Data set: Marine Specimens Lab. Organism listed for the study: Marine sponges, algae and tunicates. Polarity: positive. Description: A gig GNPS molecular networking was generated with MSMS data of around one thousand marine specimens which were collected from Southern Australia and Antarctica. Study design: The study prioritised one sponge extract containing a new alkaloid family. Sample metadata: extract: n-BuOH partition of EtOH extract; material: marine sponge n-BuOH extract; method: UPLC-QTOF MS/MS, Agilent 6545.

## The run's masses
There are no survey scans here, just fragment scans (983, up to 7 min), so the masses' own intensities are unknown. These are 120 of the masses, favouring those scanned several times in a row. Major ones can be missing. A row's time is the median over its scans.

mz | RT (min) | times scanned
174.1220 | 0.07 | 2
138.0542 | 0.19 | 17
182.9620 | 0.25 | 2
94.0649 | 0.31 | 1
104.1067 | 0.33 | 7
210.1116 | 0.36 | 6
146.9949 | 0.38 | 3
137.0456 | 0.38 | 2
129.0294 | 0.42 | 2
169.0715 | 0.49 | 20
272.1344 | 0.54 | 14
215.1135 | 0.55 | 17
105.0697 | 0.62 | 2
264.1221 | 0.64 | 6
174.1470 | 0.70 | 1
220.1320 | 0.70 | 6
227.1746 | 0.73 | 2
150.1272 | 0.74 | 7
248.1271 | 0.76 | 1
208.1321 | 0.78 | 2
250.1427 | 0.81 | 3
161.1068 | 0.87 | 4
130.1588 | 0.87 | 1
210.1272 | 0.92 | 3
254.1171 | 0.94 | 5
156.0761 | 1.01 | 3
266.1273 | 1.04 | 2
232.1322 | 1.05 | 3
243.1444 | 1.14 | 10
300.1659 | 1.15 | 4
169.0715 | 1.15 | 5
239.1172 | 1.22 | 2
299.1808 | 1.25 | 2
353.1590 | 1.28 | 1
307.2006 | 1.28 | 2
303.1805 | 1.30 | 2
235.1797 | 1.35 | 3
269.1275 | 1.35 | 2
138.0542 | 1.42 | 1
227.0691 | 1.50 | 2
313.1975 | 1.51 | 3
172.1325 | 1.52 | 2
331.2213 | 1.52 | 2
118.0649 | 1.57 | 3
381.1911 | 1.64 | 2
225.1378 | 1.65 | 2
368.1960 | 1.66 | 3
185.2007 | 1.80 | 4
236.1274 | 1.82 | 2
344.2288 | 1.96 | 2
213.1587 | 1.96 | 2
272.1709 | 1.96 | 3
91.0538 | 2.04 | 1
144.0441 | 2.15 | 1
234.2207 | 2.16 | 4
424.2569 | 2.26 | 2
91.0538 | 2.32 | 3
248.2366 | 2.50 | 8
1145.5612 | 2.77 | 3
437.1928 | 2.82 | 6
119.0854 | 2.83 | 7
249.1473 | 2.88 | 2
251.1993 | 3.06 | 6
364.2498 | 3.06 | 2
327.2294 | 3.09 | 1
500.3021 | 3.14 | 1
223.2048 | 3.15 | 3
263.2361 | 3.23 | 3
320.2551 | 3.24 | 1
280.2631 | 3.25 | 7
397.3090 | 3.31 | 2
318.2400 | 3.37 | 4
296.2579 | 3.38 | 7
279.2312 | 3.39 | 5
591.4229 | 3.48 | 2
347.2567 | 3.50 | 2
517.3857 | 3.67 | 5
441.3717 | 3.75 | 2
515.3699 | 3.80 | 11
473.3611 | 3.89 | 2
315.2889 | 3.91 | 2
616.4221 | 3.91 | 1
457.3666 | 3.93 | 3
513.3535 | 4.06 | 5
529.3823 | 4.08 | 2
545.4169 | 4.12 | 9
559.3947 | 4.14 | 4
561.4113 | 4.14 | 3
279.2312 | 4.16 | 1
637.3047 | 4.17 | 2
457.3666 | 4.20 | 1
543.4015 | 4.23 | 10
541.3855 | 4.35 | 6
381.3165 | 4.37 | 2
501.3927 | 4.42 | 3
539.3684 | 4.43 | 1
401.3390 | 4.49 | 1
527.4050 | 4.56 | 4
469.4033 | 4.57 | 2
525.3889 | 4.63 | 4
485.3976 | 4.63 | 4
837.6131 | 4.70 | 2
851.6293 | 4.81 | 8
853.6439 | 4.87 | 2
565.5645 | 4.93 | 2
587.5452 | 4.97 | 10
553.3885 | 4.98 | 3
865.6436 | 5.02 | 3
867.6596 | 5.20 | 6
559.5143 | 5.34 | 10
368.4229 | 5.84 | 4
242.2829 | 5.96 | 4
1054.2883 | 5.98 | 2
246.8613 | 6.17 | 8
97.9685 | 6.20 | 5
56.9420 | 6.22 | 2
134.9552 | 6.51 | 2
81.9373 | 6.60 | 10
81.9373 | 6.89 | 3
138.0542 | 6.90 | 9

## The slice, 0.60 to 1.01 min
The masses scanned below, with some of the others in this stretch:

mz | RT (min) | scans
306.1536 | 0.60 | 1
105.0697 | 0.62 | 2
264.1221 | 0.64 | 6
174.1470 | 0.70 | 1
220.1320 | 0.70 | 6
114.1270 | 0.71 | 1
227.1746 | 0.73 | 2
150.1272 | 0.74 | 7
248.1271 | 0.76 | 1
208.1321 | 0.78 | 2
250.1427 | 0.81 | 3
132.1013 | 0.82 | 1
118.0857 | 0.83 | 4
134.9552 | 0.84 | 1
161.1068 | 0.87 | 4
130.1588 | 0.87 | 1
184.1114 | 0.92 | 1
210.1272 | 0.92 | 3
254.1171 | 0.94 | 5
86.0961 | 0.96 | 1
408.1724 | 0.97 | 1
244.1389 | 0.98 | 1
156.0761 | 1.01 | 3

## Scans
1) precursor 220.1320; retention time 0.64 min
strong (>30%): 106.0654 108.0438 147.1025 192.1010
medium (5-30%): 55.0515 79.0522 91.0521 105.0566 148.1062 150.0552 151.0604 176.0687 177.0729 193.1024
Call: Precursor loses C2H4 to 192.1010. Peaks explained: 192.1010 C11H14NO2+, 108.0438 C6H6NO+. Ion formula probably C13H18NO2+. Some main peaks are unassigned, so the spectrum may be mixed.

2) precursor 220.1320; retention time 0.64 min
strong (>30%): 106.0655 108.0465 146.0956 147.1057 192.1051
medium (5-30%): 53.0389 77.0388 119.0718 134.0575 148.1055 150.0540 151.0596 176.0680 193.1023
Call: Fragments: 146.0956 C10H12N+, 106.0655 C7H8N+. Ion formula probably C13H18NO2+. Some main peaks are unassigned, so the spectrum may be mixed.

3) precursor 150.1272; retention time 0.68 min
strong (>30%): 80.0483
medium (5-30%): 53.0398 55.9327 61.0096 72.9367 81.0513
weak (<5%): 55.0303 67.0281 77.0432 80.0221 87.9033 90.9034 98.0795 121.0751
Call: Composition C10H16N+; not identified further. This scan alone may not settle the call. Estimated probability 0.98.
Chance of each structure for C10H16N [M]+: 13% 1-pentylpyridin-1-ium, CCCCC[n+]1ccccc1; 4% 1-pentan-3-ylpyridin-1-ium, CCC(CC)[n+]1ccccc1; 4% 1-(2-methylbutyl)pyridin-1-ium, CCC(C)C[n+]1ccccc1; 79% something else

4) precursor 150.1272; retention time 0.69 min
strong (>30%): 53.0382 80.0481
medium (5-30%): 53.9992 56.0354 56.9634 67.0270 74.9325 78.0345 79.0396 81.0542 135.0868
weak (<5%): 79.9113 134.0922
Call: Composition C10H16N+; not identified further. This scan alone may not settle the call. Estimated probability 0.98.
Chance of each structure for C10H16N [M]+: 9% 1-pentylpyridin-1-ium, CCCCC[n+]1ccccc1; 3% 1-pentan-3-ylpyridin-1-ium, CCC(CC)[n+]1ccccc1; 3% 1-(2-methylbutyl)pyridin-1-ium, CCC(C)C[n+]1ccccc1; 85% something else

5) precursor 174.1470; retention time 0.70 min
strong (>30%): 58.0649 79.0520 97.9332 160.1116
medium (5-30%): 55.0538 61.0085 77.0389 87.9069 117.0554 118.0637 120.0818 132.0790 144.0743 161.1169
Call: Fragments with one fitting formula: 58.0649 C3H8N+, 55.0538 C4H7+. Formula: undetermined. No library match.

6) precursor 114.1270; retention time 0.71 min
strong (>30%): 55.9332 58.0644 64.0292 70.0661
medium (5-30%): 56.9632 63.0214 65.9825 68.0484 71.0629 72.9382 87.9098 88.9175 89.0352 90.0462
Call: Precursor loses C4H8 to 58.0644. Fragment formulas: 70.0661 C4H8N+, 58.0644 C3H8N+. Composition C7H16N+; not identified further. Estimated probability 0.95.

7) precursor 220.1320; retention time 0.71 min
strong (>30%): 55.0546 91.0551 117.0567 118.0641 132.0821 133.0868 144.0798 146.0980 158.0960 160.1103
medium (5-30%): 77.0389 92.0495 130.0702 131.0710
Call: Assigned ions: 158.0960 C11H12N+, 144.0798 C10H10N+, 132.0821 C9H10N+, 118.0641 C8H8N+, 91.0551 C7H7+, 55.0546 C4H7+. C13H18NO2+; most likely C13H17NO2 as [M+H]+. No structure assigned. Estimated probability 0.90.
Chance of each structure for C13H17NO2 [M+H]+: 23% alminoprofen, C=C(C)CNc1ccc(C(C)C(=O)O)cc1; 77% something else

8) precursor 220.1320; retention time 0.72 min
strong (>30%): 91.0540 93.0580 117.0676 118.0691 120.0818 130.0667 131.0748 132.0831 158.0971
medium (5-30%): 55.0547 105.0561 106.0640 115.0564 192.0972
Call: Fragments: 158.0971 C11H12N+, 120.0818 C8H10N+, 91.0540 C7H7+. C13H18NO2+; most likely C13H17NO2 as [M+H]+. No structure assigned. Some main peaks are unassigned, so the spectrum may be mixed.

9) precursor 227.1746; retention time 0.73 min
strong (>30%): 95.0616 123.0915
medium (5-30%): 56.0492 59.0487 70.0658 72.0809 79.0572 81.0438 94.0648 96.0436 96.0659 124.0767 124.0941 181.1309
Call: Peaks explained: 123.0915 C7H11N2+, 95.0616 C5H7N2+, 81.0438 C4H5N2+, 72.0809 C4H10N+, 70.0658 C4H8N+, 59.0487 C3H7O+. Ion formula probably C12H23N2O2+. Estimated probability 0.63.
Chance of each structure for C12H22N2O2 [M+H]+: 14% Cyclo-(Leu-Ile), CCC(C)C1N=C(O)C(CC(C)C)N=C1O; 86% something else

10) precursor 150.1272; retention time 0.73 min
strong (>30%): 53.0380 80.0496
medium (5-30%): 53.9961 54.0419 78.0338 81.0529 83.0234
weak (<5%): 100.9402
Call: Fragments: 80.0496 C5H6N+, 78.0338 C5H4N+, 53.0380 C4H5+. Composition C10H16N+; not identified further. Estimated probability 1.00.
Chance of each structure for C10H16N [M]+: 15% 1-pentylpyridin-1-ium, CCCCC[n+]1ccccc1; 5% 1-pentan-3-ylpyridin-1-ium, CCC(CC)[n+]1ccccc1; 4% 1-(2-methylbutyl)pyridin-1-ium, CCC(C)C[n+]1ccccc1; 76% something else

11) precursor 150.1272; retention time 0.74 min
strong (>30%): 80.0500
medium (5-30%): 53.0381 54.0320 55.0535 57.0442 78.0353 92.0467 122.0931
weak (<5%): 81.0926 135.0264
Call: Composition C10H16N+; not identified further. This scan alone may not settle the call. Estimated probability 0.98.
Chance of each structure for C10H16N [M]+: 9% 1-pentylpyridin-1-ium, CCCCC[n+]1ccccc1; 3% 1-pentan-3-ylpyridin-1-ium, CCC(CC)[n+]1ccccc1; 3% 1-(2-methylbutyl)pyridin-1-ium, CCC(C)C[n+]1ccccc1; 85% something else

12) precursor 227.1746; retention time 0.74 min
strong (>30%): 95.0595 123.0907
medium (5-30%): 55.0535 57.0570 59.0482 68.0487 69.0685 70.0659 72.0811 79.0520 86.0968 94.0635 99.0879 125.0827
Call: Assigned ions: 123.0907 C7H11N2+, 95.0595 C5H7N2+, 70.0659 C4H8N+. Ion formula probably C12H23N2O2+. Estimated probability 0.65.
Chance of each structure for C12H22N2O2 [M+H]+: 18% Cyclo-(Leu-Ile), CCC(C)C1N=C(O)C(CC(C)C)N=C1O; 82% something else

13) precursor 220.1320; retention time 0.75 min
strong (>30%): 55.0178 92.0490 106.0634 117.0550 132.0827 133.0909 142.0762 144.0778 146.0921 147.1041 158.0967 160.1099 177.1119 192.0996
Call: Fragment formulas: 158.0967 C11H12N+, 92.0490 C6H6N+. C13H18NO2+; most likely C13H17NO2 as [M+H]+. No structure assigned. Some main peaks are unassigned, so the spectrum may be mixed.

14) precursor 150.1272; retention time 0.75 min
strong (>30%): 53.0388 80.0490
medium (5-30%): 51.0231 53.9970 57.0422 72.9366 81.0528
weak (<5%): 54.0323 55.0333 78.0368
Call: Fragments: 80.0490 C5H6N+, 53.0388 C4H5+, 51.0231 C4H3+. Composition C10H16N+; not identified further. Estimated probability 1.00. Class: Pyridines and derivatives.
Chance of each structure for C10H16N [M]+: 10% 1-pentylpyridin-1-ium, CCCCC[n+]1ccccc1; 4% 1-pentan-3-ylpyridin-1-ium, CCC(CC)[n+]1ccccc1; 3% 1-(2-methylbutyl)pyridin-1-ium, CCC(C)C[n+]1ccccc1; 83% something else

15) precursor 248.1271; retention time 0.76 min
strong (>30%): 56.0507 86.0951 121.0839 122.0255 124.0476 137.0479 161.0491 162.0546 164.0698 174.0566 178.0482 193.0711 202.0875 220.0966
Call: Precursor loses C2H4 to 220.0966. Fragment formulas: 220.0966 C12H14NO3+, 202.0875 C12H12NO2+, 178.0482 C9H8NO3+, 164.0698 C9H10NO2+, 86.0951 C5H12N+, 56.0507 C3H6N+. Ion formula probably C14H18NO3+. Estimated probability 0.60.

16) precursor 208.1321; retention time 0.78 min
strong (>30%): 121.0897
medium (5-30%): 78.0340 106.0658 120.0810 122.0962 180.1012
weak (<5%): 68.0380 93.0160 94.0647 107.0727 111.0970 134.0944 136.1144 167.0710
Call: Composition C12H18NO2+; not identified further. Estimated probability 1.00.

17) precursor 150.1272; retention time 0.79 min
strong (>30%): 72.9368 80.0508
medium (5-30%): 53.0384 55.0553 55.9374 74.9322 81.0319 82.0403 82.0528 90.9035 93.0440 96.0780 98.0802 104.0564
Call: Composition C10H16N+; not identified further. Some main peaks are unassigned, so the spectrum may be mixed.

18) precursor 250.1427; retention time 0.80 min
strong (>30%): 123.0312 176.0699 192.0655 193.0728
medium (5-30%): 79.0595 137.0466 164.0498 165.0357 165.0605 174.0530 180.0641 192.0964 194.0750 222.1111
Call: Assigned ions: 192.0655 C10H10NO3+, 176.0699 C10H10NO2+. Ion formula probably C14H20NO3+. Estimated probability 0.84.

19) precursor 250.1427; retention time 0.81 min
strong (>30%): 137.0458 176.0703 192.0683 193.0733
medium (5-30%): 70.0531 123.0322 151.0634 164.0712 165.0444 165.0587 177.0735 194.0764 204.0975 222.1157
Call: Fragments: 176.0703 C10H10NO2+, 164.0712 C9H10NO2+. Ion formula probably C14H20NO3+. Estimated probability 0.84.

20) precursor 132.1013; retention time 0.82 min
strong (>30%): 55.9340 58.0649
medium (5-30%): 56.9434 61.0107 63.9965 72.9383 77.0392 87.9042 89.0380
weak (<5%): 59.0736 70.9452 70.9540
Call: C6H14NO2+; most likely C6H13NO2 as [M+H]+. No structure assigned. Estimated probability 0.72.

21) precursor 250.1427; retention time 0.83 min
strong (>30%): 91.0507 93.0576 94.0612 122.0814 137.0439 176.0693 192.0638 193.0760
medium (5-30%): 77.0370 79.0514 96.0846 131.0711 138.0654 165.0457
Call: Fragments: 192.0638 C10H10NO3+, 176.0693 C10H10NO2+, 131.0711 C6H11O3+, 122.0814 C4H12NO3+, 77.0370 C6H5+. Ion formula probably C14H20NO3+. Some main peaks are unassigned, so the spectrum may be mixed.

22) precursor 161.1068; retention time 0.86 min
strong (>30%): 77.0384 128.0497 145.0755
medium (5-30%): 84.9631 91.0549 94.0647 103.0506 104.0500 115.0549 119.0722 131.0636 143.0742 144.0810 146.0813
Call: Precursor loses NH3 to 144.0810. C10H13N2+; most likely C10H12N2 as [M+H]+. No structure assigned. This scan alone may not settle the call. Estimated probability 0.77.

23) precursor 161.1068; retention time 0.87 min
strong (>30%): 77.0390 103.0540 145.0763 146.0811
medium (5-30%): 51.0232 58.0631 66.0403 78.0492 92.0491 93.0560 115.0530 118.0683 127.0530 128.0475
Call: Assigned ions: 145.0763 C9H9N2+, 103.0540 C8H7+, 77.0390 C6H5+. C10H13N2+; most likely C10H12N2 as [M+H]+. No structure assigned. Estimated probability 0.83.

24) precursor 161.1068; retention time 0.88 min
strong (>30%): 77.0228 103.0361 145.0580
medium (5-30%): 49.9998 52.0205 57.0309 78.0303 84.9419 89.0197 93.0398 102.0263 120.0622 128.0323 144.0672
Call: Composition C10H13N2+; not identified further. This scan alone may not settle the call. Some main peaks are unassigned, so the spectrum may be mixed.

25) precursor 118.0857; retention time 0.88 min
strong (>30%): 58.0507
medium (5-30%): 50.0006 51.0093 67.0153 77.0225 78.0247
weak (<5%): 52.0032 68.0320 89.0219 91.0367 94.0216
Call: Composition C5H12NO2+; not identified further. This scan alone may not settle the call. Some main peaks are unassigned, so the spectrum may be mixed.

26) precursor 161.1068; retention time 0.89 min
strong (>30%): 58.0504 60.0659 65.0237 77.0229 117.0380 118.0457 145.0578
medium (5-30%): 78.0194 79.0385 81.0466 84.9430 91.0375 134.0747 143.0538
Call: Composition C10H13N2+; not identified further. This scan alone may not settle the call. Some main peaks are unassigned, so the spectrum may be mixed.

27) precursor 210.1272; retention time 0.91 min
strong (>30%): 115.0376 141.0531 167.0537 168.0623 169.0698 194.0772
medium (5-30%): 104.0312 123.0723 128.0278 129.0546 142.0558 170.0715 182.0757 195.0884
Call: Composition C15H16N+; not identified further. This scan alone may not settle the call. Some main peaks are unassigned, so the spectrum may be mixed.

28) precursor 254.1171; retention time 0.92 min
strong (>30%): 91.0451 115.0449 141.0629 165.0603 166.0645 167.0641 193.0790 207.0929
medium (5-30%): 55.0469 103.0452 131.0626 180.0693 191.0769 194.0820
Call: Composition C16H16NO2+; not identified further. This scan alone may not settle the call. Some main peaks are unassigned, so the spectrum may be mixed.

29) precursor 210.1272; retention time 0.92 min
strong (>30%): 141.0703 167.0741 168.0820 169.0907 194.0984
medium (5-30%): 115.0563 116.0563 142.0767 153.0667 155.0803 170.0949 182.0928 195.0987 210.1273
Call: Precursor loses C3H6 to 168.0820. Fragments with one fitting formula: 141.0703 C11H9+. Formula: undetermined. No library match.

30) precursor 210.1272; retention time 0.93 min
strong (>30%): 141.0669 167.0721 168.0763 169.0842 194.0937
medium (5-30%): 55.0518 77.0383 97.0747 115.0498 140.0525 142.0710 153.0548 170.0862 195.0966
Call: Ion formula probably C15H16N+. The call may need more than this one scan. Some main peaks are unassigned, so the spectrum may be mixed.

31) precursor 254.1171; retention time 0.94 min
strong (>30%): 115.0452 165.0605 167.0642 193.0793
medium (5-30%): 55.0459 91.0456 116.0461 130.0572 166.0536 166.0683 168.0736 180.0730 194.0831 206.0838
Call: Composition C16H16NO2+; not identified further. This scan alone may not settle the call. Some main peaks are unassigned, so the spectrum may be mixed.

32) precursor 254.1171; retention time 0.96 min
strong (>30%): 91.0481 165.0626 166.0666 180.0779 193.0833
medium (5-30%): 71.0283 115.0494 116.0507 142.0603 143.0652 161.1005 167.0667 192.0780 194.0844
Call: Composition C16H16NO2+; not identified further. This scan alone may not settle the call. Some main peaks are unassigned, so the spectrum may be mixed.

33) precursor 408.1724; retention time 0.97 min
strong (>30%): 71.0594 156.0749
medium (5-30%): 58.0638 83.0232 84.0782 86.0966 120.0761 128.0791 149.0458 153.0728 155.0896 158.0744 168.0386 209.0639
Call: Fragments with one fitting formula: 168.0386 C6H6N3O3+, 86.0966 C5H12N+, 83.0232 C3H3N2O+, 71.0594 C3H7N2+, 58.0638 C3H8N+. Formula: undetermined. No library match.

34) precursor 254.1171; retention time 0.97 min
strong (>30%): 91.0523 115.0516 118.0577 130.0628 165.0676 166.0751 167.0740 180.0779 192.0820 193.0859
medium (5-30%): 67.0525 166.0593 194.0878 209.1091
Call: Ion formula probably C16H16NO2+. Some main peaks are unassigned, so the spectrum may be mixed.

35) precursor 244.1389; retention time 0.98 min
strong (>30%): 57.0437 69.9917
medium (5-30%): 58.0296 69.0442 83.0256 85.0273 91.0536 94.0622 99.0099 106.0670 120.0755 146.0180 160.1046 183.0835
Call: Fragments with one fitting formula: 69.0442 C3H5N2+, 58.0296 C2H4NO+, 57.0437 C2H5N2+. Formula: undetermined. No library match.

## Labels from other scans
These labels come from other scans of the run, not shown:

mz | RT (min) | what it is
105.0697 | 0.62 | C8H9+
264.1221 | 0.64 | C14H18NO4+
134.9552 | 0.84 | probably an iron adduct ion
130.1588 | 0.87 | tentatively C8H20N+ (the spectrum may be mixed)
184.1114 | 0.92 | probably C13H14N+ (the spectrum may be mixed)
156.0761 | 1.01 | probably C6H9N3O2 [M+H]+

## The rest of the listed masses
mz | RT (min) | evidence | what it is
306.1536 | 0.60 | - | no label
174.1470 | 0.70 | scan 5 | no label
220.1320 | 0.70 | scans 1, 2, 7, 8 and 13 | probably C13H17NO2 [M+H]+
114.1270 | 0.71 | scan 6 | C7H16N+
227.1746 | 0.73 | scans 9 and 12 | tentatively C12H23N2O2+
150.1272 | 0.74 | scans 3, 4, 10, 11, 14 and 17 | probably C10H16N+
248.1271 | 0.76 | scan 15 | tentatively C14H18NO3+
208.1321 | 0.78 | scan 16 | C12H18NO2+
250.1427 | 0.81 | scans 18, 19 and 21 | tentatively C14H20NO3+
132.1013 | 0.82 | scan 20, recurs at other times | probably C6H13NO2 [M+H]+ (perhaps background, or a peak's tail)
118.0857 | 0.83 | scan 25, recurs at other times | probably C5H12NO2+ (the spectrum may be mixed) (perhaps background, or a peak's tail)
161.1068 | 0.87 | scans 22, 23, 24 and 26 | probably C10H12N2 [M+H]+
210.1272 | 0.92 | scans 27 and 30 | probably C15H16N+ (the spectrum may be mixed)
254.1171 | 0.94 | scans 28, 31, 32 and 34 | probably C16H16NO2+ (the spectrum may be mixed)
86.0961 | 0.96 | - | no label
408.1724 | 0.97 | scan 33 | no label
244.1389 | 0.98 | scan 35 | no label